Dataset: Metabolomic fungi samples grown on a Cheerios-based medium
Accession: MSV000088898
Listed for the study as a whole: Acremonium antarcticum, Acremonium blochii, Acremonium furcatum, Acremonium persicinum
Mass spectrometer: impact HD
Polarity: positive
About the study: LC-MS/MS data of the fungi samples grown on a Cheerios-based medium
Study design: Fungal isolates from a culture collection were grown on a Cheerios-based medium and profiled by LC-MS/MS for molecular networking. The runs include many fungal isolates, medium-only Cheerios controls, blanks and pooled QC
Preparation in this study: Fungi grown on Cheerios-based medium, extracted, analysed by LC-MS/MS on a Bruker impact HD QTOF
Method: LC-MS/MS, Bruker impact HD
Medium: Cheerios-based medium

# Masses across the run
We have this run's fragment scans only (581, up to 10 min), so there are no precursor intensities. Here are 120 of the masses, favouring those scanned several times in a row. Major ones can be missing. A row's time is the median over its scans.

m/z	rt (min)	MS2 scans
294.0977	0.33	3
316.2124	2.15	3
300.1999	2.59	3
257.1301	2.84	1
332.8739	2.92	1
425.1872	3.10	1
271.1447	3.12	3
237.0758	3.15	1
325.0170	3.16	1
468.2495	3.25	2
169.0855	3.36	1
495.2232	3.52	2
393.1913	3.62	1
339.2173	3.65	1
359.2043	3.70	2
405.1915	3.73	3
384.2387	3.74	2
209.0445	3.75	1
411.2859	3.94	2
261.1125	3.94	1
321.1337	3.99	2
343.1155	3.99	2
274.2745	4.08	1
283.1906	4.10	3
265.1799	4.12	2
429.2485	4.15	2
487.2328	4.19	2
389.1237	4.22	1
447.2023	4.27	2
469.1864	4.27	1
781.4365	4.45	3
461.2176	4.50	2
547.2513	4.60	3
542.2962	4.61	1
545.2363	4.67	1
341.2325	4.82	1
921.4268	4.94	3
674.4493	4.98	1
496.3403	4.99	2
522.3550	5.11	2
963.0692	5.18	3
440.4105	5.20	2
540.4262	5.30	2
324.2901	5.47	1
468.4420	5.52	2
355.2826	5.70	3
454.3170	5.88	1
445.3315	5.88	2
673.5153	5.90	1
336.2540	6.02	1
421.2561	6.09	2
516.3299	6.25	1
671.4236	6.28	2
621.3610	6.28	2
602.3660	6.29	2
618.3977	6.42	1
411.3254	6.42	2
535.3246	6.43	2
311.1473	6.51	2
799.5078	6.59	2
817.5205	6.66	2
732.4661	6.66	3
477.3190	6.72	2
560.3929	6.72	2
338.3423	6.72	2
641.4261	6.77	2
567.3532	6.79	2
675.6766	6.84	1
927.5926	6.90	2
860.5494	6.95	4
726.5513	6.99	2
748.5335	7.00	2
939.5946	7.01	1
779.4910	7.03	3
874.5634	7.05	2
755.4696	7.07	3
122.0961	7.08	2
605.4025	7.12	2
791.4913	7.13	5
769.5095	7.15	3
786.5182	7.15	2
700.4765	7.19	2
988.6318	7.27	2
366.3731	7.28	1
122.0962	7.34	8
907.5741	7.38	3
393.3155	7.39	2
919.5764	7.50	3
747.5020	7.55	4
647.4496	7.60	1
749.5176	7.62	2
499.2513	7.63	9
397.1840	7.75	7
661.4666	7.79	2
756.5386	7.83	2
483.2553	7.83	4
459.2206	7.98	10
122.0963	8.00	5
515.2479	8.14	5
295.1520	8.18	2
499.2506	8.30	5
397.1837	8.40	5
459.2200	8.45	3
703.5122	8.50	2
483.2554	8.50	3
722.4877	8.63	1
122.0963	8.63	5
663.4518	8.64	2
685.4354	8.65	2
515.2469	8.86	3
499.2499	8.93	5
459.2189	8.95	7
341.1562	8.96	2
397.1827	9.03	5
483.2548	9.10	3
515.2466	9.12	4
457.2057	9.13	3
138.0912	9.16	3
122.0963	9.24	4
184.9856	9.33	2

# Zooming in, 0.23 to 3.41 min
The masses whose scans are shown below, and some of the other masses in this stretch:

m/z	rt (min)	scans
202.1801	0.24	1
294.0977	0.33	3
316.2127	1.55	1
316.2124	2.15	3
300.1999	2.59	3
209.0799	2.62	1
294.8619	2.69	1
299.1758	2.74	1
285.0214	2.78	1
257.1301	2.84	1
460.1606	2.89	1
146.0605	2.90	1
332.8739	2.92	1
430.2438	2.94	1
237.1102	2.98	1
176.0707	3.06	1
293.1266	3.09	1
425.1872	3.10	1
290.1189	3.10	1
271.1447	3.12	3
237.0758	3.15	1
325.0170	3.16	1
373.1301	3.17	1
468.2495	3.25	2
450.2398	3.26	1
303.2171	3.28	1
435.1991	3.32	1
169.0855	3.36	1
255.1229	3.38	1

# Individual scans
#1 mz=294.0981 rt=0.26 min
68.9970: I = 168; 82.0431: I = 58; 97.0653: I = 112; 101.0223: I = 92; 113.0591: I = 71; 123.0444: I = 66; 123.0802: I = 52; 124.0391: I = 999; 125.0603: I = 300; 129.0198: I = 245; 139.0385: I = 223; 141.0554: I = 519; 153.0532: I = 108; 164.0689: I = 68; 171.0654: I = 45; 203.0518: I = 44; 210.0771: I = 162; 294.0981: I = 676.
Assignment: Small ions: 139.0385 C7H7O3+, 124.0391 C6H6NO2+, 123.0802 C8H11O+, 97.0653 C6H9O+.

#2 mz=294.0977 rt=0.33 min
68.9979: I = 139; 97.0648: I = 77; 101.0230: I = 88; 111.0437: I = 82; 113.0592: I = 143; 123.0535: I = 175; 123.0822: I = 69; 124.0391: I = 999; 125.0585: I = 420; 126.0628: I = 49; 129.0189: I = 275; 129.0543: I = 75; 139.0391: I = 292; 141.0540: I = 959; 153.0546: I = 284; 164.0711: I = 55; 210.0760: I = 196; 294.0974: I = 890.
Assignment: Small ions: 153.0546 C8H9O3+, 139.0391 C7H7O3+, 129.0543 C6H9O3+, 124.0391 C6H6NO2+, 113.0592 C6H9O2+, 111.0437 C6H7O2+, 101.0230 C4H5O3+, 97.0648 C6H9O+.

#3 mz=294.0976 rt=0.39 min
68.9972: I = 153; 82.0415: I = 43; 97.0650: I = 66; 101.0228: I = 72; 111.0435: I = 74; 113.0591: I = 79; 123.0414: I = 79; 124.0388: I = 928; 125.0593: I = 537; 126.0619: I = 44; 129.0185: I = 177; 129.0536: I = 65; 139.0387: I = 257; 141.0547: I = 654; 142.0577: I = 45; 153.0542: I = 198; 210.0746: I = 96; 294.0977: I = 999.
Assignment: Level 4: C14H15NO6 | [M+H]+.
Peak formulas, by exact mass: m/z 294.0977 C14H16NO6+ (precursor) | m/z 153.0542 C8H9O3+ (loss of C6H7NO3) | m/z 141.0547 C7H9O3+ (loss of C7H7NO3) | m/z 139.0387 C7H7O3+ (loss of C7H9NO3) | m/z 129.0185 C5H5O4+ (loss of C9H11NO2) | m/z 125.0593 C7H9O2+ (loss of C7H7NO4) | m/z 124.0388 C6H6NO2+ (loss of C8H10O4) | m/z 113.0591 C6H9O2+ (loss of C8H7NO4) | m/z 111.0435 C6H7O2+ (loss of C8H9NO4) | m/z 101.0228 C4H5O3+ (loss of C10H11NO3) | m/z 97.0650 C6H9O+ (loss of C8H7NO5) | m/z 68.9972 C3HO2+

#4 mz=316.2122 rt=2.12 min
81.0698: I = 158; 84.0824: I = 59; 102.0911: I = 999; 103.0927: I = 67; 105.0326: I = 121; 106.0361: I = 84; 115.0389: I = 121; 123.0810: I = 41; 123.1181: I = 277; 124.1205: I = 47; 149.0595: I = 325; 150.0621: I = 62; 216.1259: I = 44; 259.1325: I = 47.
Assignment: Best ion formula, uncertain: C16H30NO5+. A better scan would help confirm this.
Peak formulas, by exact mass: m/z 149.0595 C9H9O2+ | m/z 123.0810 C8H11O+ (loss of C8H19NO4) | m/z 115.0389 C5H7O3+ | m/z 105.0326 C7H5O+ | m/z 81.0698 C6H9+

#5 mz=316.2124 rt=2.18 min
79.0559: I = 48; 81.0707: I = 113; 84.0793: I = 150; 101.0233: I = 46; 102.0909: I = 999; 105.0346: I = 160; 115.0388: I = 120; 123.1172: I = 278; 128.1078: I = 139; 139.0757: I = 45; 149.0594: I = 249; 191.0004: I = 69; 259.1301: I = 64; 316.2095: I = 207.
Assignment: Ion C16H30NO5+, likely [M+H]+ of C16H29NO5; structure open. Class: Fatty Acyls.
Possible structures for C16H29NO5 [M+H]+ (probability): COC(=O)CCC(=O)OCCN1C(C)(C)CC(O)CC1(C)C: 0.21 | COC(=O)CCC(=O)OC1CC(C)(C)N(CCO)C(C)(C)C1 (in silico): 0.06 | not listed: 0.73
Peak formulas, by exact mass: m/z 316.2095 C16H30NO5+ (precursor) | m/z 149.0594 C9H9O2+ | m/z 139.0757 C8H11O2+ (loss of C8H19NO3) | m/z 128.1078 C7H14NO+ (loss of C9H16O4) | m/z 123.1172 C9H15+ (loss of C7H15NO5) | m/z 115.0388 C5H7O3+ | m/z 102.0909 C5H12NO+ | m/z 101.0233 C4H5O3+ | m/z 81.0707 C6H9+

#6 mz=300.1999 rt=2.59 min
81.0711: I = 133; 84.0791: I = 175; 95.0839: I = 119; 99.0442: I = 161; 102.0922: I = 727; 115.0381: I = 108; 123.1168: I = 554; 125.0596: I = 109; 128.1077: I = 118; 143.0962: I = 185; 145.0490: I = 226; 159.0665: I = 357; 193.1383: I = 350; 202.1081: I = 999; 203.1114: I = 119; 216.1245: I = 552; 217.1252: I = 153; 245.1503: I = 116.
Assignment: Probably not a sample metabolite as such: magnesium adduct ion, MgC12H31NO4Na+.

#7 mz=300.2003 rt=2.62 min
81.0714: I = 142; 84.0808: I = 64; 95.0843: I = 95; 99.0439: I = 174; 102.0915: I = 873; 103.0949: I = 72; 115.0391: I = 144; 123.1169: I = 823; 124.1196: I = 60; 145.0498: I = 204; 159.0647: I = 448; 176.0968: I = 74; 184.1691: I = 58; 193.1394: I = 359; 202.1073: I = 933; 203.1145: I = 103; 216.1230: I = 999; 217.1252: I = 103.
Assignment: Probably not a sample metabolite as such: magnesium adduct ion, MgC12H31NO4Na+.

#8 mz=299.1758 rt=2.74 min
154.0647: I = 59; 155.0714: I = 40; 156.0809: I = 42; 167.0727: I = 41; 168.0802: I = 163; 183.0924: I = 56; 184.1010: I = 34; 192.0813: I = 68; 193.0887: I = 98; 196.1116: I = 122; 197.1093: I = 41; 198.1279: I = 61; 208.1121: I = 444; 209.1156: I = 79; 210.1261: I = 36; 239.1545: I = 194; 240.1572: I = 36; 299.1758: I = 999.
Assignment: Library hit: Roquefortine A; C18H22N2O2; [M+H]+; CC(=O)OC1C(C)CN(C)C2Cc3c[nH]c4cccc(c34)C12. Belongs to Alkaloids and derivatives / Ergoline and derivatives.
Peak formulas, by exact mass: m/z 299.1758 C18H23N2O2+ (precursor) | m/z 239.1545 C16H19N2+ (loss of C2H4O2) | m/z 208.1121 C15H14N+ (loss of C3H9NO2) | m/z 198.1279 C14H16N+ (loss of C4H7NO2) | m/z 196.1116 C14H14N+ (loss of C4H9NO2) | m/z 193.0887 C14H11N+• | m/z 183.0924 C12H11N2+ (loss of C6H12O2) | m/z 168.0802 C12H10N+ (loss of C6H13NO2) | m/z 156.0809 C11H10N+ (loss of C7H13NO2) | m/z 154.0647 C11H8N+ (loss of C7H15NO2)

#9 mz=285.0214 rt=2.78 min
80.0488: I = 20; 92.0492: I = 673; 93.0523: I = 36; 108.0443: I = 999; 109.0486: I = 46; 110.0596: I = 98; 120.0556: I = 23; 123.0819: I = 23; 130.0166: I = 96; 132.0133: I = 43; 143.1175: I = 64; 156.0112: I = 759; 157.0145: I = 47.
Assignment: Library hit: Sulfachloropyridazine; C10H9ClN4O2S; [M+H]+; Nc1ccc(S(=O)(=O)Nc2ccc(Cl)nn2)cc1. Belongs to Benzenoids / Benzene and substituted derivatives.
Peak formulas, by exact mass: m/z 156.0112 C6H6NO2S+ (loss of C4H4ClN3) | m/z 130.0166 C4H5ClN3+ (loss of C6H5NO2S) | m/z 120.0556 C6H6N3+ (loss of C4H4ClNO2S) | m/z 110.0596 C6H8NO+ (loss of C4H2ClN3OS) | m/z 108.0443 C6H6NO+ (loss of C4H4ClN3OS) | m/z 92.0492 C6H6N+ (loss of C4H4ClN3O2S) | m/z 80.0488 C5H6N+

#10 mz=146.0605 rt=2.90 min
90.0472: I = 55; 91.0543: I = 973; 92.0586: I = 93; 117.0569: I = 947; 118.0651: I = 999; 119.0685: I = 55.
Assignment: Composition C9H8NO+; not identified further.
Peak formulas, by exact mass: m/z 118.0651 C8H8N+ (loss of CO) | m/z 117.0569 C8H7N+• | m/z 91.0543 C7H7+ (loss of C2HNO)

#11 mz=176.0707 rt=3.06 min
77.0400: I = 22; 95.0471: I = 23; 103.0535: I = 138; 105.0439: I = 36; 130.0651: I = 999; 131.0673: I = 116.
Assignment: Likely Indole-3-acetic acid, O=C(O)Cc1c[nH]c2ccccc12 (C10H9NO2, [M+H]+). Class: Indoles and derivatives.
Possible structures for C10H9NO2 [M+H]+ (probability): Indole-3-acetic acid, O=C(O)Cc1c[nH]c2ccccc12: 0.71 | not listed: 0.29
Peak formulas, by exact mass: m/z 130.0651 C9H8N+ indolylmethyl (quinolinium) | m/z 103.0535 C8H7+ (loss of C2H3NO2)

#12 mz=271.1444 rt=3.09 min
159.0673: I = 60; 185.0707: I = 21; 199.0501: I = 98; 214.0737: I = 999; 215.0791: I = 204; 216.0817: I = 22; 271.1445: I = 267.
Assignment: Neutral formula C16H18N2O2 ([M+H]+); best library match Quinolactacin A, SMILES CCC(C)C1NC(=O)c2c1n(C)c1ccccc1c2=O. (Organoheterocyclic compounds > Quinolines and derivatives).
Peak formulas, by exact mass: m/z 271.1445 C16H19N2O2+ (precursor) | m/z 214.0737 C12H10N2O2+• | m/z 199.0501 C11H7N2O2+ (loss of C5H12) | m/z 185.0707 C11H9N2O+ (loss of C5H10O)

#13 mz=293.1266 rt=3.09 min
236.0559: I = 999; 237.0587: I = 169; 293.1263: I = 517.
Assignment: Appears at about the same time as scan 12, and the two masses fit one molecule, C16H18N2O2, as [M+H]+ there and [M+Na]+ here. Likely Quinolactacin A, CCC(C)C1N=C(O)c2c1n(C)c1ccccc1c2=O (C16H18N2O2, [M+Na]+).
Possible structures for C16H18N2O2 [M+Na]+ (probability): Quinolactacin A, CCC(C)C1N=C(O)c2c1n(C)c1ccccc1c2=O: 0.74 | Quinolactacin E, CC(C)CC1NC(=O)c2c1n(C)c1ccccc1c2=O: 0.04 | not listed: 0.22
Peak formulas, by exact mass: m/z 293.1263 C16H18N2NaO2+ (precursor) | m/z 236.0559 C12H9N2NaO2+•

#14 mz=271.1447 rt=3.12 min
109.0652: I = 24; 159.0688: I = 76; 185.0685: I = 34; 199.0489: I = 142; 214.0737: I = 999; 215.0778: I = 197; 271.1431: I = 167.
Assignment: [M+H]+ of Quinolactacin A (C16H18N2O2); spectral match. c1(=O)c2c(n(C)c3ccccc13)C(C(C)CC)NC2=O. Belongs to Quinolines and derivatives.
Peak formulas, by exact mass: m/z 271.1431 C16H19N2O2+ (precursor) | m/z 214.0737 C12H10N2O2+•

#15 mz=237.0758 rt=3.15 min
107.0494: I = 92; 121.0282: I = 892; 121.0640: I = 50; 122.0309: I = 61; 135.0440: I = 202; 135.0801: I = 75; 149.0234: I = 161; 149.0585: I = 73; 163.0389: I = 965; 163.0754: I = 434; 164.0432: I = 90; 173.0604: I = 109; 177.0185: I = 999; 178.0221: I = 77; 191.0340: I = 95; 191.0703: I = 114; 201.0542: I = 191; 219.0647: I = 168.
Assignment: Tentatively Orthosporin, CC(O)Cc1cc2cc(O)cc(O)c2c(=O)o1 (C12H12O5, [M+H]+). Class: Isocoumarins and derivatives.
Possible structures for C12H12O5 [M+H]+ (probability): Orthosporin, CC(O)Cc1cc2cc(O)cc(O)c2c(=O)o1: 0.69 | not listed: 0.31
Peak formulas, by exact mass: m/z 219.0647 C12H11O4+ (loss of H2O) | m/z 201.0542 C12H9O3+ (loss of 2 H2O) | m/z 191.0703 C11H11O3+ (loss of CH2O2) | m/z 191.0340 C10H7O4+ (loss of C2H6O) | m/z 177.0185 C9H5O4+ (loss of C3H8O) | m/z 173.0604 C11H9O2+ (loss of CH2O2 + H2O) | m/z 163.0754 C10H11O2+ (loss of C2H2O3) | m/z 163.0389 C9H7O3+ (loss of C3H6O2) | m/z 149.0234 C8H5O3+ (loss of C4H8O2) | m/z 135.0801 C9H11O+ (loss of C3H2O4) | m/z 135.0440 C8H7O2+ (loss of C4H6O3) | m/z 121.0640 C8H9O+ (loss of C4H4O4) | m/z 121.0282 C7H5O2+ (loss of C5H8O3) | m/z 107.0494 C7H7O+ (loss of C5H6O4)

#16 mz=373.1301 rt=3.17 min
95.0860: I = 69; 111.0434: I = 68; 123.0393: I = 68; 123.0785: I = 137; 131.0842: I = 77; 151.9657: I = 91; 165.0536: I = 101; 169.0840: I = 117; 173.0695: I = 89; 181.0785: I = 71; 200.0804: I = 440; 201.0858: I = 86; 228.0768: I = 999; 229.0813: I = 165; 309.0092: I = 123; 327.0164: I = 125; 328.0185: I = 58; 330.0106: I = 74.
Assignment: [M+H]+ of C21H16N4O3; a weak lead is Alantrypinone, CC12NC(=O)C(CC13C(=O)Nc1ccccc13)n1c2nc2ccccc2c1=O or something close to it. A better scan would help confirm this.
Possible structures for C21H16N4O3 [M+H]+ (probability): Alantrypinone, CC12NC(=O)C(CC13C(=O)Nc1ccccc13)n1c2nc2ccccc2c1=O: 0.37 | not listed: 0.63
Peak formulas, by exact mass: m/z 228.0768 C12H10N3O2+ (loss of C9H7NO) | m/z 123.0785 C6H9N3+• | m/z 111.0434 C6H7O2+

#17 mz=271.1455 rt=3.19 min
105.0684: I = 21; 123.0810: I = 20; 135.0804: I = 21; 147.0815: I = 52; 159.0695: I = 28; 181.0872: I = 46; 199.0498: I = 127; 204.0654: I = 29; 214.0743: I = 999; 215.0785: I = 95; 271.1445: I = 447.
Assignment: [M+H]+ of Quinolactacin A (C16H18N2O2); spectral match. CCC(C)C1NC(=O)c2c1n(C)c1ccccc1c2=O. Compound class: Organoheterocyclic compounds / Quinolines and derivatives.
Peak formulas, by exact mass: m/z 271.1445 C16H19N2O2+ (precursor) | m/z 214.0743 C12H10N2O2+• | m/z 199.0498 C11H7N2O2+ (loss of C5H12)

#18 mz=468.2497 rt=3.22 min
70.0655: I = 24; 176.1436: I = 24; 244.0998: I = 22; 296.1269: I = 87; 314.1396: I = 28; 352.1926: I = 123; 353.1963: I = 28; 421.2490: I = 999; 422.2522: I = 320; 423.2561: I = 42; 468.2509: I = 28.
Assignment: Ion C26H34N3O5+, likely [M+H]+ of C26H33N3O5; structure open.

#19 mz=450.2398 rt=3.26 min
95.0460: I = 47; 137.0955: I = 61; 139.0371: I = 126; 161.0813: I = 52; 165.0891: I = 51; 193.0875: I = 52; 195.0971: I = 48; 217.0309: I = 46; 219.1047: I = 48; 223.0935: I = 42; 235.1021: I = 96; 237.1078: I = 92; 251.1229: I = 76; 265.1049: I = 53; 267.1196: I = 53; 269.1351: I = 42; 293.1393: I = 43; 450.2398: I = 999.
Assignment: Best ion formula, uncertain: C26H32N3O4+. This ion alone may not settle the call.

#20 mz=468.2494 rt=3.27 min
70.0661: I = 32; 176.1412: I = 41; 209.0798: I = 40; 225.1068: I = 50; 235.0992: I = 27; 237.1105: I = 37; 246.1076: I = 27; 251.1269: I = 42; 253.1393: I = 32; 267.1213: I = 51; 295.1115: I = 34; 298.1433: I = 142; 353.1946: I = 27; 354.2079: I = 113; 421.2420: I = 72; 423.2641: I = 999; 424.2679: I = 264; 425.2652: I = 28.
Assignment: Best ion formula, uncertain: C26H34N3O5+. Some main peaks are unassigned, so the spectrum may be mixed.

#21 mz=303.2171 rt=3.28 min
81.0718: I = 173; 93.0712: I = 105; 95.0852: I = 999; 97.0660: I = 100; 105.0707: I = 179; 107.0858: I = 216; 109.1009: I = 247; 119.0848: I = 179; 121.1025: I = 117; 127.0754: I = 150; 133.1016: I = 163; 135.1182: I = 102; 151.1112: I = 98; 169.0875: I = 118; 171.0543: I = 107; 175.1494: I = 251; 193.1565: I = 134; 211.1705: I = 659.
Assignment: Composition C16H31O5+; not identified further.
Peak formulas, by exact mass: m/z 151.1112 C10H15O+ | m/z 133.1016 C10H13+ | m/z 127.0754 C7H11O2+ (loss of C9H20O3) | m/z 119.0848 C9H11+ | m/z 109.1009 C8H13+ (loss of C8H18O5) | m/z 107.0858 C8H11+ | m/z 105.0707 C8H9+ | m/z 95.0852 C7H11+

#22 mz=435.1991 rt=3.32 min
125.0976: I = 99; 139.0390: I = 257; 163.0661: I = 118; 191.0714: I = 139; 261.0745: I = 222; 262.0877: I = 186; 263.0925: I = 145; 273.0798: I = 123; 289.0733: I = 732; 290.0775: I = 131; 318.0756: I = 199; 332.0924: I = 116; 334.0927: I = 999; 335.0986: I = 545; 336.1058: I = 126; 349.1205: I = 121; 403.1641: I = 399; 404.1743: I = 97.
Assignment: Small ions: 139.0390 C7H7O3+.

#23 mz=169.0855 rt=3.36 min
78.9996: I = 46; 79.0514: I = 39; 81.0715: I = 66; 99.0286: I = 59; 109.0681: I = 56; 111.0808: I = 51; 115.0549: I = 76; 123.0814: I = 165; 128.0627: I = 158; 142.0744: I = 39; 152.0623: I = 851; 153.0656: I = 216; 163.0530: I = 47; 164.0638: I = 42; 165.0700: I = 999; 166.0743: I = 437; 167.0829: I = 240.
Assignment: Best ion formula, uncertain: C9H13O3+. A better scan would help confirm this. Some main peaks are unassigned, so the spectrum may be mixed.

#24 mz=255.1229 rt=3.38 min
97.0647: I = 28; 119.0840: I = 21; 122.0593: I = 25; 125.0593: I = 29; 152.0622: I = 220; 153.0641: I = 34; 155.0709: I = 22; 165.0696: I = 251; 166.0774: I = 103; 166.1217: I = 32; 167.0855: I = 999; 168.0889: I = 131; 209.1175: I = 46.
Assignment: Best ion formula, uncertain: C13H19O5+. A better scan would help confirm this.

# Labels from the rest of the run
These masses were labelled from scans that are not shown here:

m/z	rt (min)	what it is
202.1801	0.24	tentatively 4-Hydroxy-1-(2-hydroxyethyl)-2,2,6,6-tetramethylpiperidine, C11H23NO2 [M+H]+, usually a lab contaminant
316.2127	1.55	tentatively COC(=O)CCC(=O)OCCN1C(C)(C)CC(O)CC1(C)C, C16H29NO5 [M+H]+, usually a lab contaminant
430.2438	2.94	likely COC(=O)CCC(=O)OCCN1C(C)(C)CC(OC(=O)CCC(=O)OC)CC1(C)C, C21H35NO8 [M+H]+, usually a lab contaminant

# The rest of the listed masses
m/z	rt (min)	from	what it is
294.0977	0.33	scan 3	probably C14H15NO6 [M+H]+
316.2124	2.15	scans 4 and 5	probably C16H29NO5 [M+H]+
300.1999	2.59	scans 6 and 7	probably a magnesium adduct ion
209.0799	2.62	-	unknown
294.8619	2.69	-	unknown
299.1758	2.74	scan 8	putatively Roquefortine A, C18H22N2O2 [M+H]+
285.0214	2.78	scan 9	putatively Sulfachloropyridazine, C10H9ClN4O2S [M+H]+, often an added standard
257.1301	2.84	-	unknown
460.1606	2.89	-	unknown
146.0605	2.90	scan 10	C9H8NO+
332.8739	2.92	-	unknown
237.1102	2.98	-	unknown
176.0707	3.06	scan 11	likely Indole-3-acetic acid, C10H9NO2 [M+H]+
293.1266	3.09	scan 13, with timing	probably [M+Na]+ of the molecule that gives 271.1447 (putatively Quinolactacin A)
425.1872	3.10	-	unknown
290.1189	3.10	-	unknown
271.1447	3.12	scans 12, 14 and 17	putatively Quinolactacin A, C16H18N2O2 [M+H]+
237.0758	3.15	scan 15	tentatively Orthosporin, C12H12O5 [M+H]+
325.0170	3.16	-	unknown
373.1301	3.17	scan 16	tentatively Alantrypinone or an isomer, C21H16N4O3 [M+H]+
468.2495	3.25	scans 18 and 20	probably C26H33N3O5 [M+H]+
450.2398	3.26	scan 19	tentatively C26H32N3O4+
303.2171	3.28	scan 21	C16H31O5+
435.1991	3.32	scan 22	unknown
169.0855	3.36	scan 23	tentatively C9H13O3+ (the spectrum may be mixed)
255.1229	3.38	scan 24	tentatively C13H19O5+

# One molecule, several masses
- At 3.12 min, 2 masses probably come from one molecule, putatively Quinolactacin A (C16H18N2O2): 271.1447 [M+H]+ and 293.1266 [M+Na]+.